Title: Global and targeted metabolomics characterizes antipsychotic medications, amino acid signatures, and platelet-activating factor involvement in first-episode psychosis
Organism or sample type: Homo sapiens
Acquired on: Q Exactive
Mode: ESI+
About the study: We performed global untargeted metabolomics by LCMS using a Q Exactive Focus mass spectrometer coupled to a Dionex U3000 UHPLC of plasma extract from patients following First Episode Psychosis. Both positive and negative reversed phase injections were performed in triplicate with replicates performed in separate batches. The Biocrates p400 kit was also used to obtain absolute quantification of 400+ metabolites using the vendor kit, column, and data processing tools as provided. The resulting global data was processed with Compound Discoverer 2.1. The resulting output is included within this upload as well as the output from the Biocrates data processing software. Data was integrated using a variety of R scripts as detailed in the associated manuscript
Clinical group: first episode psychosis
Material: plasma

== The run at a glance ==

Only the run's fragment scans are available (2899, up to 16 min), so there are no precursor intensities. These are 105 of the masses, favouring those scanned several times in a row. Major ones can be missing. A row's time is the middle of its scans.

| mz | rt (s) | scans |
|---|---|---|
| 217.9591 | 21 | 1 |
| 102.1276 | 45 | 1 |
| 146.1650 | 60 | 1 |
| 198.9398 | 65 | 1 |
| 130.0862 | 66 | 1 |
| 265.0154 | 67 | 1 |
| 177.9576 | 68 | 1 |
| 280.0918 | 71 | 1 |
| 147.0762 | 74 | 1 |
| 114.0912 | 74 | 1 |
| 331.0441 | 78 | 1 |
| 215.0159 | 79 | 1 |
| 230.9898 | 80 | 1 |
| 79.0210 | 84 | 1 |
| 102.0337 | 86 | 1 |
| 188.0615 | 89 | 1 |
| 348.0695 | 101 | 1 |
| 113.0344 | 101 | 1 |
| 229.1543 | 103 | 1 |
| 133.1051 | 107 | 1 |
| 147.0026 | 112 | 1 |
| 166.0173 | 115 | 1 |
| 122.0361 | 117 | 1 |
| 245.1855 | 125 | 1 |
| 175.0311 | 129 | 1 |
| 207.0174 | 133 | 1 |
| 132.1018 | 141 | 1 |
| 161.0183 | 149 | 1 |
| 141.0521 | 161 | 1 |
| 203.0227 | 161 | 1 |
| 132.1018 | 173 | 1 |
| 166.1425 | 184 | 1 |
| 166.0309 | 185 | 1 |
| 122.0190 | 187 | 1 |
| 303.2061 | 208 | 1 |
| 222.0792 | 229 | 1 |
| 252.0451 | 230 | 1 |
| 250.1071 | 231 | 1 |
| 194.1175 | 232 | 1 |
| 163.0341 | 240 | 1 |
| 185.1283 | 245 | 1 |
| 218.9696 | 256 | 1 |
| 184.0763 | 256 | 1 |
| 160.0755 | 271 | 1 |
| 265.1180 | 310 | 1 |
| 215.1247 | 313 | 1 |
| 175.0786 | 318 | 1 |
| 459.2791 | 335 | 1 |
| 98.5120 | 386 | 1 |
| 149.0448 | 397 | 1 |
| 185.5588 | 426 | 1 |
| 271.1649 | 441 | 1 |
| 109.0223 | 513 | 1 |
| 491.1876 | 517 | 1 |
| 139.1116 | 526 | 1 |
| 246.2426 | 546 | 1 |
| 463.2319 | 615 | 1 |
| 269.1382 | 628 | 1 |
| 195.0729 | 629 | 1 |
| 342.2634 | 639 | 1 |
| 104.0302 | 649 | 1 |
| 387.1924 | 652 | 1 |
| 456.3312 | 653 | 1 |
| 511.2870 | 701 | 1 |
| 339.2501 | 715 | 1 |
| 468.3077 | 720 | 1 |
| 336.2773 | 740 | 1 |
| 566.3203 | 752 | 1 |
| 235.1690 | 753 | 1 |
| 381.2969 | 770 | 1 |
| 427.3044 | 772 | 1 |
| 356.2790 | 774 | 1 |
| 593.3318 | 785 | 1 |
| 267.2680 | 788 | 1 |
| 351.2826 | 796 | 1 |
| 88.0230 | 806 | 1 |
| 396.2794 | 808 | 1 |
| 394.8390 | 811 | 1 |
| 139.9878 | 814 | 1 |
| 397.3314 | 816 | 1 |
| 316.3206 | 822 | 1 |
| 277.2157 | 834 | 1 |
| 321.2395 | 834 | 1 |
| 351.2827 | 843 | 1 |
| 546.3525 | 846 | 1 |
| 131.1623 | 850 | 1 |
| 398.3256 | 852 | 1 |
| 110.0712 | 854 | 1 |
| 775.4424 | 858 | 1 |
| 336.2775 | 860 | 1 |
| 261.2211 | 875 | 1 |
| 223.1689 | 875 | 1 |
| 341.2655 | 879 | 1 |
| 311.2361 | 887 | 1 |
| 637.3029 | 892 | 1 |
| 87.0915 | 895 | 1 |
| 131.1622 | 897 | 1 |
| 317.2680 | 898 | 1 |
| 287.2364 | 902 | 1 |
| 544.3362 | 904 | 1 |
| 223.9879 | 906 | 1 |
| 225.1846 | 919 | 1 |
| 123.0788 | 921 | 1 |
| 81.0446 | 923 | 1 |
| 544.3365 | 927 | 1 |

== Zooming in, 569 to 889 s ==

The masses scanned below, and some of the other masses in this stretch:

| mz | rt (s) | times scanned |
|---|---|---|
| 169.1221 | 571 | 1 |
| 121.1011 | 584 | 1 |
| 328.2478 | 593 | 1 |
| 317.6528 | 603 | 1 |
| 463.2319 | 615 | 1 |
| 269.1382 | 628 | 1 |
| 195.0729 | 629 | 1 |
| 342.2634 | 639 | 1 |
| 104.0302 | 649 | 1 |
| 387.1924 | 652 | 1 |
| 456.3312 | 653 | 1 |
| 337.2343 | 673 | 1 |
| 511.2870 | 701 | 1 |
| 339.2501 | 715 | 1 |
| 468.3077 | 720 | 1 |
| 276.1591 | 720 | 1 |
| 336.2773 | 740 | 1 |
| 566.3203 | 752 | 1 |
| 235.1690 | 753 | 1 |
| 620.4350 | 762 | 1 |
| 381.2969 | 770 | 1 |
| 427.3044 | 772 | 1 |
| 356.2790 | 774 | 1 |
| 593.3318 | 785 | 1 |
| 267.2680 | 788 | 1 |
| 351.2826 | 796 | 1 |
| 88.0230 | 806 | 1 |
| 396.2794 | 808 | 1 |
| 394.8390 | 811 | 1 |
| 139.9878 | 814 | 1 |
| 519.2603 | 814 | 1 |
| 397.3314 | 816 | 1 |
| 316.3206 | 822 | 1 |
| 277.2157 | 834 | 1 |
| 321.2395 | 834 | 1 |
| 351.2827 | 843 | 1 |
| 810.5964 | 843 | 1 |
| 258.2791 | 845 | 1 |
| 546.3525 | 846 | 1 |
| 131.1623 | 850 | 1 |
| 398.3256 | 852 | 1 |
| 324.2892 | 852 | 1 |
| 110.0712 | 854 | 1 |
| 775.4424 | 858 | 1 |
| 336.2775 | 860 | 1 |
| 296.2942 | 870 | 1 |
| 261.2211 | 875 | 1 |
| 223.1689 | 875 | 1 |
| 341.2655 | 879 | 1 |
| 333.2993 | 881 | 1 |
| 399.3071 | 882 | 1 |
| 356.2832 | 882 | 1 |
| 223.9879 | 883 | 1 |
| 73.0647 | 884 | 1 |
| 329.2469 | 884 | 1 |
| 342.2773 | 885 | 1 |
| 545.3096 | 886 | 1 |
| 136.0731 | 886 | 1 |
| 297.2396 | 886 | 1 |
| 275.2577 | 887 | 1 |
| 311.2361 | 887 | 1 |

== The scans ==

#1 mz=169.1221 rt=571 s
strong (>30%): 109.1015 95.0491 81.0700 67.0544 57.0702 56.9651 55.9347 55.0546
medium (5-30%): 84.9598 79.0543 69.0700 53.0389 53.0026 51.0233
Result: Ion formula C10H17O2+; adduct and structure open. (p = 0.99).
Peak assignments: m/z 51.0233 C4H3+ | m/z 53.0026 C3HO+ | m/z 53.0389 C4H5+ | m/z 55.0546 C4H7+ | m/z 57.0702 C4H9+ | m/z 67.0544 C5H7+ | m/z 69.0700 C5H9+ | m/z 79.0543 C6H7+ (C4H10O2 lost) | m/z 81.0700 C6H9+ (C4H8O2 lost) | m/z 95.0491 C6H7O+ (C4H10O lost) | m/z 109.1015 C8H13+ (C2H4O2 lost)

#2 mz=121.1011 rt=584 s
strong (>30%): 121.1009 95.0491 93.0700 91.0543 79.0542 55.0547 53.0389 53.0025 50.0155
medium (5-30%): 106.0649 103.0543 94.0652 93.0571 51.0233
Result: Ion formula C9H13+; adduct and structure open. (p = 0.99).
Structure candidates for C9H14O [M+H-H2O]+, most likely first: 5-prop-1-en-2-ylcyclohex-2-en-1-ol, C=C(C)C1CC=CC(O)C1 (8%) | cyclonona-2,6-dien-1-ol, OC1C=CCCC=CCC1 (5%) | 2,6-dimethylhept-5-en-3-yn-2-ol, CC(C)=CC#CC(C)(C)O (5%) | 2-methylocta-3,5,7-trien-2-ol, C=CC=CC=CC(C)(C)O (5%) | nona-3,5,7-trien-2-ol, CC=CC=CC=CC(C)O (5%) | none of these (72%)
Peak assignments: m/z 50.0155 C4H2+• | m/z 51.0233 C4H3+ (C5H10 lost) | m/z 53.0389 C4H5+ (C5H8 lost) | m/z 55.0547 C4H7+ (C5H6 lost) | m/z 79.0542 C6H7+ (C3H6 lost) | m/z 91.0543 C7H7+ (C2H6 lost) | m/z 93.0700 C7H9+ (C2H4 lost) | m/z 121.1009 C9H13+ precursor

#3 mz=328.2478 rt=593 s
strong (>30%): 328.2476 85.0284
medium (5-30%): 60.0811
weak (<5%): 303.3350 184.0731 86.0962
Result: Tentative composition C18H34NO4+. (p = 0.90).
Peak assignments: m/z 60.0811 C3H10N+ | m/z 85.0284 C4H5O2+ | m/z 86.0962 C5H12N+ | m/z 328.2476 C18H34NO4+ precursor

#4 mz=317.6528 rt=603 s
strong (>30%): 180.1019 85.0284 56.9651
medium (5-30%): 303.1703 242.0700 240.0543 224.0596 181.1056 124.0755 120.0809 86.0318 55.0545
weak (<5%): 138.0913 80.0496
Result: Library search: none. No confident formula. Low-mass fragments fit 85.0284 C4H5O2+, 55.0545 C4H7+.

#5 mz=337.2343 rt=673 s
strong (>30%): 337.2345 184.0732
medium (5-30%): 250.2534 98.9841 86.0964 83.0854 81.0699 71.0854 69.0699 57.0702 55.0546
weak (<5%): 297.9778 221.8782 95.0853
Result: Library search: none. No confident formula. Low-mass fragments fit 95.0853 C7H11+, 86.0964 C5H12N+, 83.0854 C6H11+, 81.0699 C6H9+, 71.0854 C5H11+, 69.0699 C5H9+, 57.0702 C4H9+, 55.0546 C4H7+.

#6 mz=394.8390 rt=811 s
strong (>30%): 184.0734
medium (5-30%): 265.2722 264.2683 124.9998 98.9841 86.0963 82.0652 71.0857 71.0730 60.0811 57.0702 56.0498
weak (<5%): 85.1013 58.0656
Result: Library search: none. No confident formula. Low-mass fragments fit 86.0963 C5H12N+, 82.0652 C5H8N+, 71.0857 C5H11+, 60.0811 C3H10N+, 57.0702 C4H9+, 56.0498 C3H6N+.

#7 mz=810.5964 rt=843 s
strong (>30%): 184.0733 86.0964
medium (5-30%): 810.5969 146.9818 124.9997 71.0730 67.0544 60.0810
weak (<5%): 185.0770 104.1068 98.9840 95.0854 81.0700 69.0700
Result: Ion C46H85NO8P+, likely [M+H]+ of C46H84NO8P; structure open. (p = 0.94). Class: Glycerophospholipids.
Peak assignments: m/z 60.0810 C3H10N+ | m/z 67.0544 C5H7+ | m/z 86.0964 C5H12N+ | m/z 98.9840 H4O4P+ | m/z 124.9997 C2H6O4P+ | m/z 184.0733 C5H15NO4P+ | m/z 810.5969 C46H85NO8P+ precursor

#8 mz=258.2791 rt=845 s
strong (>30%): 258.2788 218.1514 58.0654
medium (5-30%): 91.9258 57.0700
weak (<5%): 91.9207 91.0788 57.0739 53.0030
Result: Ion formula C16H36NO+; adduct and structure open. (p = 0.96).
Peak assignments: m/z 57.0700 C4H9+ | m/z 58.0654 C3H8N+ | m/z 258.2788 C16H36NO+ precursor

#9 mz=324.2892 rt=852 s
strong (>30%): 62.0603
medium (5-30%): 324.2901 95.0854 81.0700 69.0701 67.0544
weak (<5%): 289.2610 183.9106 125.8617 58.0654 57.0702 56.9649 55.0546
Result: Lipid: NAE 18:2 (C20H37NO2, [M+H]+). The chain is known only by its carbons and double bonds.
Peak assignments: m/z 55.0546 C4H7+ | m/z 62.0603 C2H8NO+ | m/z 67.0544 C5H7+ | m/z 69.0701 C5H9+ | m/z 81.0700 C6H9+ | m/z 95.0854 C7H11+ | m/z 324.2901 C20H38NO2+ precursor

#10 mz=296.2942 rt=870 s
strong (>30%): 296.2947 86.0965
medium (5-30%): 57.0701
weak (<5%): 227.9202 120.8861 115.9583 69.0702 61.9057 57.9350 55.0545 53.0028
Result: Ion C19H38NO+, likely [M+H]+ of C19H37NO; structure open. (p = 0.74).
Structure candidates for C19H37NO [M+H]+, most likely first: 1-piperidin-1-yltetradecan-1-one, CCCCCCCCCCCCCC(=O)N1CCCCC1 (10%) | none of these (90%)
Peak assignments: m/z 53.0028 C3HO+ | m/z 55.0545 C4H7+ | m/z 57.0701 C4H9+ | m/z 69.0702 C5H9+ | m/z 86.0965 C5H12N+ | m/z 296.2947 C19H38NO+ precursor

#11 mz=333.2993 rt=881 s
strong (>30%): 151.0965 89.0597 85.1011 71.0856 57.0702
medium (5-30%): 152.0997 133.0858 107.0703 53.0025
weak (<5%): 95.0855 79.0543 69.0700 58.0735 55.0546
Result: [M+H]+ of C19H40O4; a weak lead is 2-[2-(2-tridecoxyethoxy)ethoxy]ethanol, CCCCCCCCCCCCCOCCOCCOCCO or something close to it. (p = 0.64). Class: Organooxygen compounds.
Peak assignments: m/z 53.0025 C3HO+ | m/z 55.0546 C4H7+ | m/z 57.0702 C4H9+ | m/z 71.0856 C5H11+ | m/z 85.1011 C6H13+ | m/z 107.0703 C4H11O3+ | m/z 151.0965 C6H15O4+

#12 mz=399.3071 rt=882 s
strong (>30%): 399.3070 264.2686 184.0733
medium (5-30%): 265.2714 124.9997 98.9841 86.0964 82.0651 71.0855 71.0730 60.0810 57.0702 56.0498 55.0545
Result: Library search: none. No confident formula. Low-mass fragments fit 86.0964 C5H12N+, 82.0651 C5H8N+, 71.0855 C5H11+, 60.0810 C3H10N+, 57.0702 C4H9+, 56.0498 C3H6N+, 55.0545 C4H7+.

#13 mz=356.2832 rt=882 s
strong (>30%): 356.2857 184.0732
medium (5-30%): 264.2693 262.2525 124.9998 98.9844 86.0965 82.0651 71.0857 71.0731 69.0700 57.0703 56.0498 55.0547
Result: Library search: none. No confident formula. Low-mass fragments fit 86.0965 C5H12N+, 82.0651 C5H8N+, 71.0857 C5H11+, 69.0700 C5H9+, 57.0703 C4H9+, 56.0498 C3H6N+, 55.0547 C4H7+.

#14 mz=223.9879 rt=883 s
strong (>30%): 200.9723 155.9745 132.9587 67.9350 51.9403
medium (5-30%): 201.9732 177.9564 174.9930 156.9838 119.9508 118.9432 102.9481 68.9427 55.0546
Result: Reads as inorganic or metal-containing ion. (p = 0.80)

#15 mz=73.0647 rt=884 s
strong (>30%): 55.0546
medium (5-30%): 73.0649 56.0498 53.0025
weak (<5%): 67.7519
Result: Ion C4H9O+, likely [M+H]+ of C4H8O; structure open. (p = 0.97).
Structure candidates for C4H8O [M+H]+, most likely first: Butanone, CCC(C)=O (23%) | 2-methylpropanal, CC(C)C=O (13%) | Tetrahydrofuran, C1CCOC1 (7%) | 3-Buten-1-ol, C=CCCO (6%) | Cyclobutanol, OC1CCC1 (3%) | none of these (48%)
Peak assignments: m/z 55.0546 C4H7+ (H2O lost) | m/z 73.0649 C4H9O+ precursor

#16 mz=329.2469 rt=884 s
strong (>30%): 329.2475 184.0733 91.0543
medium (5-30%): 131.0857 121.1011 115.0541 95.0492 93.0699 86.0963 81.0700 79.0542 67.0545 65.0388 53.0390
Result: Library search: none. No confident formula. Low-mass fragments fit 131.0857 C10H11+, 121.1011 C9H13+, 115.0541 C9H7+, 95.0492 C6H7O+, 93.0699 C7H9+, 91.0543 C7H7+, 86.0963 C5H12N+, 81.0700 C6H9+, 79.0542 C6H7+, 67.0545 C5H7+, 65.0388 C5H5+, 53.0390 C4H5+.

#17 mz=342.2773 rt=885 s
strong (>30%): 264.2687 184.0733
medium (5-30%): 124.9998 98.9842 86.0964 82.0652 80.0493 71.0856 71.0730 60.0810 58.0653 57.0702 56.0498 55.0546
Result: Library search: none. No confident formula. Low-mass fragments fit 86.0964 C5H12N+, 82.0652 C5H8N+, 80.0493 C5H6N+, 71.0856 C5H11+, 60.0810 C3H10N+, 58.0653 C3H8N+, 57.0702 C4H9+, 56.0498 C3H6N+, 55.0546 C4H7+.

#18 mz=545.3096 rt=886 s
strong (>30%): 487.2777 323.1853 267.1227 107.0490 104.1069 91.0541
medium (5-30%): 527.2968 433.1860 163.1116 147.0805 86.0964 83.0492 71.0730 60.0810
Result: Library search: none. No confident formula. Low-mass fragments fit 163.1116 C11H15O+, 107.0490 C7H7O+, 104.1069 C5H14NO+, 91.0541 C7H7+, 86.0964 C5H12N+, 83.0492 C5H7O+, 60.0810 C3H10N+.

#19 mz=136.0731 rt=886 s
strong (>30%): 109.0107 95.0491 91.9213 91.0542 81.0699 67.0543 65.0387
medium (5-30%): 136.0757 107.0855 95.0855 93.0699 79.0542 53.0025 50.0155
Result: Tentatively Caprolactam, OC1=NCCCCC1 (C6H11NO, [M+Na]+). Another ion of the same compound would help confirm this. (p = 0.68).
Peak assignments: m/z 50.0155 C4H2+• | m/z 53.0025 C3HO+ | m/z 65.0387 C5H5+ | m/z 67.0543 C5H7+ (CH4NNaO lost) | m/z 79.0542 C6H7+ | m/z 81.0699 C6H9+ (H2NNaO lost) | m/z 95.0491 C6H7O+

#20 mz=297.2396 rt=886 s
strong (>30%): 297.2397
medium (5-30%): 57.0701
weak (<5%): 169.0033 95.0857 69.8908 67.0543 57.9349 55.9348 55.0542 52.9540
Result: [M+Na]+ of C16H34O3; probably 2-(2-dodecoxyethoxy)ethanol, CCCCCCCCCCCCOCCOCCO or a near isomer. (p = 0.73). Class: Organooxygen compounds. Another ion of the same compound would help confirm this.
Peak assignments: m/z 55.0542 C4H7+ | m/z 57.0701 C4H9+ | m/z 67.0543 C5H7+ | m/z 95.0857 C7H11+ | m/z 297.2397 C16H34NaO3+ precursor

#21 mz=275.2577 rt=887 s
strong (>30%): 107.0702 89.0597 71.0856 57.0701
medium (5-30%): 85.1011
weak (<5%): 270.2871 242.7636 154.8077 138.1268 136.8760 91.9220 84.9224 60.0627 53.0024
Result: Appears at about the same time as scan 20, and together they fit one molecule, C16H34O3, as [M+Na]+ there and [M+H]+ here. [M+H]+ of C16H34O3; probably 2-(2-dodecoxyethoxy)ethanol, CCCCCCCCCCCCOCCOCCO or a near isomer. (p = 0.76). Class: Organooxygen compounds.
Peak assignments: m/z 57.0701 C4H9+ | m/z 71.0856 C5H11+ | m/z 85.1011 C6H13+ | m/z 107.0702 C4H11O3+

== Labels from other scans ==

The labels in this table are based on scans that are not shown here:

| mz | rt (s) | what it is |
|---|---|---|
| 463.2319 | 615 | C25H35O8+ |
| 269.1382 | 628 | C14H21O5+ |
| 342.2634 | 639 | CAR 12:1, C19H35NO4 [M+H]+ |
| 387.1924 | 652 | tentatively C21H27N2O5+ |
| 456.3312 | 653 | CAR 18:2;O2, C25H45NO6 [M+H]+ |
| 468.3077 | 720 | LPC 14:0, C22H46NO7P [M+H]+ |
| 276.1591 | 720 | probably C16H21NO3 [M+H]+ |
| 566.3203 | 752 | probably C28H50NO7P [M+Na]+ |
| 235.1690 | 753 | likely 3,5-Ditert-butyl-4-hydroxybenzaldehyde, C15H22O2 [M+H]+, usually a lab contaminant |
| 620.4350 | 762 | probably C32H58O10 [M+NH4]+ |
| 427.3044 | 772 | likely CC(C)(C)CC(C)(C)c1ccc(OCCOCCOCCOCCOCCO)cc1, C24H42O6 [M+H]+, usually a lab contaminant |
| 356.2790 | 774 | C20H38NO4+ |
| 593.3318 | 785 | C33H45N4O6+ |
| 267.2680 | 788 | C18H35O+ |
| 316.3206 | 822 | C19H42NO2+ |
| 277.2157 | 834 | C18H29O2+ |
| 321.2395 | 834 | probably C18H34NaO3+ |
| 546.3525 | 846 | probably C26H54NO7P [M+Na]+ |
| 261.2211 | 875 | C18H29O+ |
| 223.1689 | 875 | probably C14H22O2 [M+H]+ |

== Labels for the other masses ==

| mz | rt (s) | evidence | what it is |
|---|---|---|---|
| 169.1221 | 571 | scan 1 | C10H17O2+ |
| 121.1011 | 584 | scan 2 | C9H13+ |
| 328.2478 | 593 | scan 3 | tentatively C18H34NO4+ |
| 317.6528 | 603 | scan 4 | unknown |
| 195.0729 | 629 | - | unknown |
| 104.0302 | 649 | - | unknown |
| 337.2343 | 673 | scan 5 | unknown |
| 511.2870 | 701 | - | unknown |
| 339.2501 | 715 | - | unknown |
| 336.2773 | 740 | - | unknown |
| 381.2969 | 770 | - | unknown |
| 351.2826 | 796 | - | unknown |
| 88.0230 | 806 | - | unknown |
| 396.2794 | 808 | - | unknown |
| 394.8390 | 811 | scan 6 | unknown |
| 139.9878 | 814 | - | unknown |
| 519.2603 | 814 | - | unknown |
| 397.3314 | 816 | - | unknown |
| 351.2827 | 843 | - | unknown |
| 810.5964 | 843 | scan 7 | probably C46H84NO8P [M+H]+ |
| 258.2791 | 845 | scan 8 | C16H36NO+ |
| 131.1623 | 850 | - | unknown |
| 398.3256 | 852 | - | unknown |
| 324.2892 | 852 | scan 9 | NAE 18:2, C20H37NO2 [M+H]+ |
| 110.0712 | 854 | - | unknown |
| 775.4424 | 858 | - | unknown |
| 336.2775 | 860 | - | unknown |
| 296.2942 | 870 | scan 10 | probably C19H37NO [M+H]+ |
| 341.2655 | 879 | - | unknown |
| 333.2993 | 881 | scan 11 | tentatively 2-[2-(2-tridecoxyethoxy)ethoxy]ethanol or an isomer, C19H40O4 [M+H]+, usually a lab contaminant |
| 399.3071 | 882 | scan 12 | unknown |
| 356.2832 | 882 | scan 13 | unknown |
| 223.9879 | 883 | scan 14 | probably an inorganic or metal-containing ion |
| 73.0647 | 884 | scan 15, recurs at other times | probably C4H8O [M+H]+ (perhaps background, or a peak's tail) |
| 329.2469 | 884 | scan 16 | unknown |
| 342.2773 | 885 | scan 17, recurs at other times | unknown (perhaps background, or a peak's tail) |
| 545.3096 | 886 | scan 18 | unknown |
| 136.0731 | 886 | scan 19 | tentatively Caprolactam, C6H11NO [M+Na]+, usually a lab contaminant |
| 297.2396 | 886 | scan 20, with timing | probably [M+Na]+ of the molecule that gives 275.2577 (likely 2-(2-dodecoxyethoxy)ethanol or an isomer), usually a lab contaminant |
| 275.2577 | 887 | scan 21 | likely 2-(2-dodecoxyethoxy)ethanol or an isomer, C16H34O3 [M+H]+, usually a lab contaminant |
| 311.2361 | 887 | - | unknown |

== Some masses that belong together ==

- At 887 s, 2 masses probably come from one molecule, likely 2-(2-dodecoxyethoxy)ethanol or an isomer (C16H34O3), usually a lab contaminant: 275.2577 [M+H]+ and 297.2396 [M+Na]+.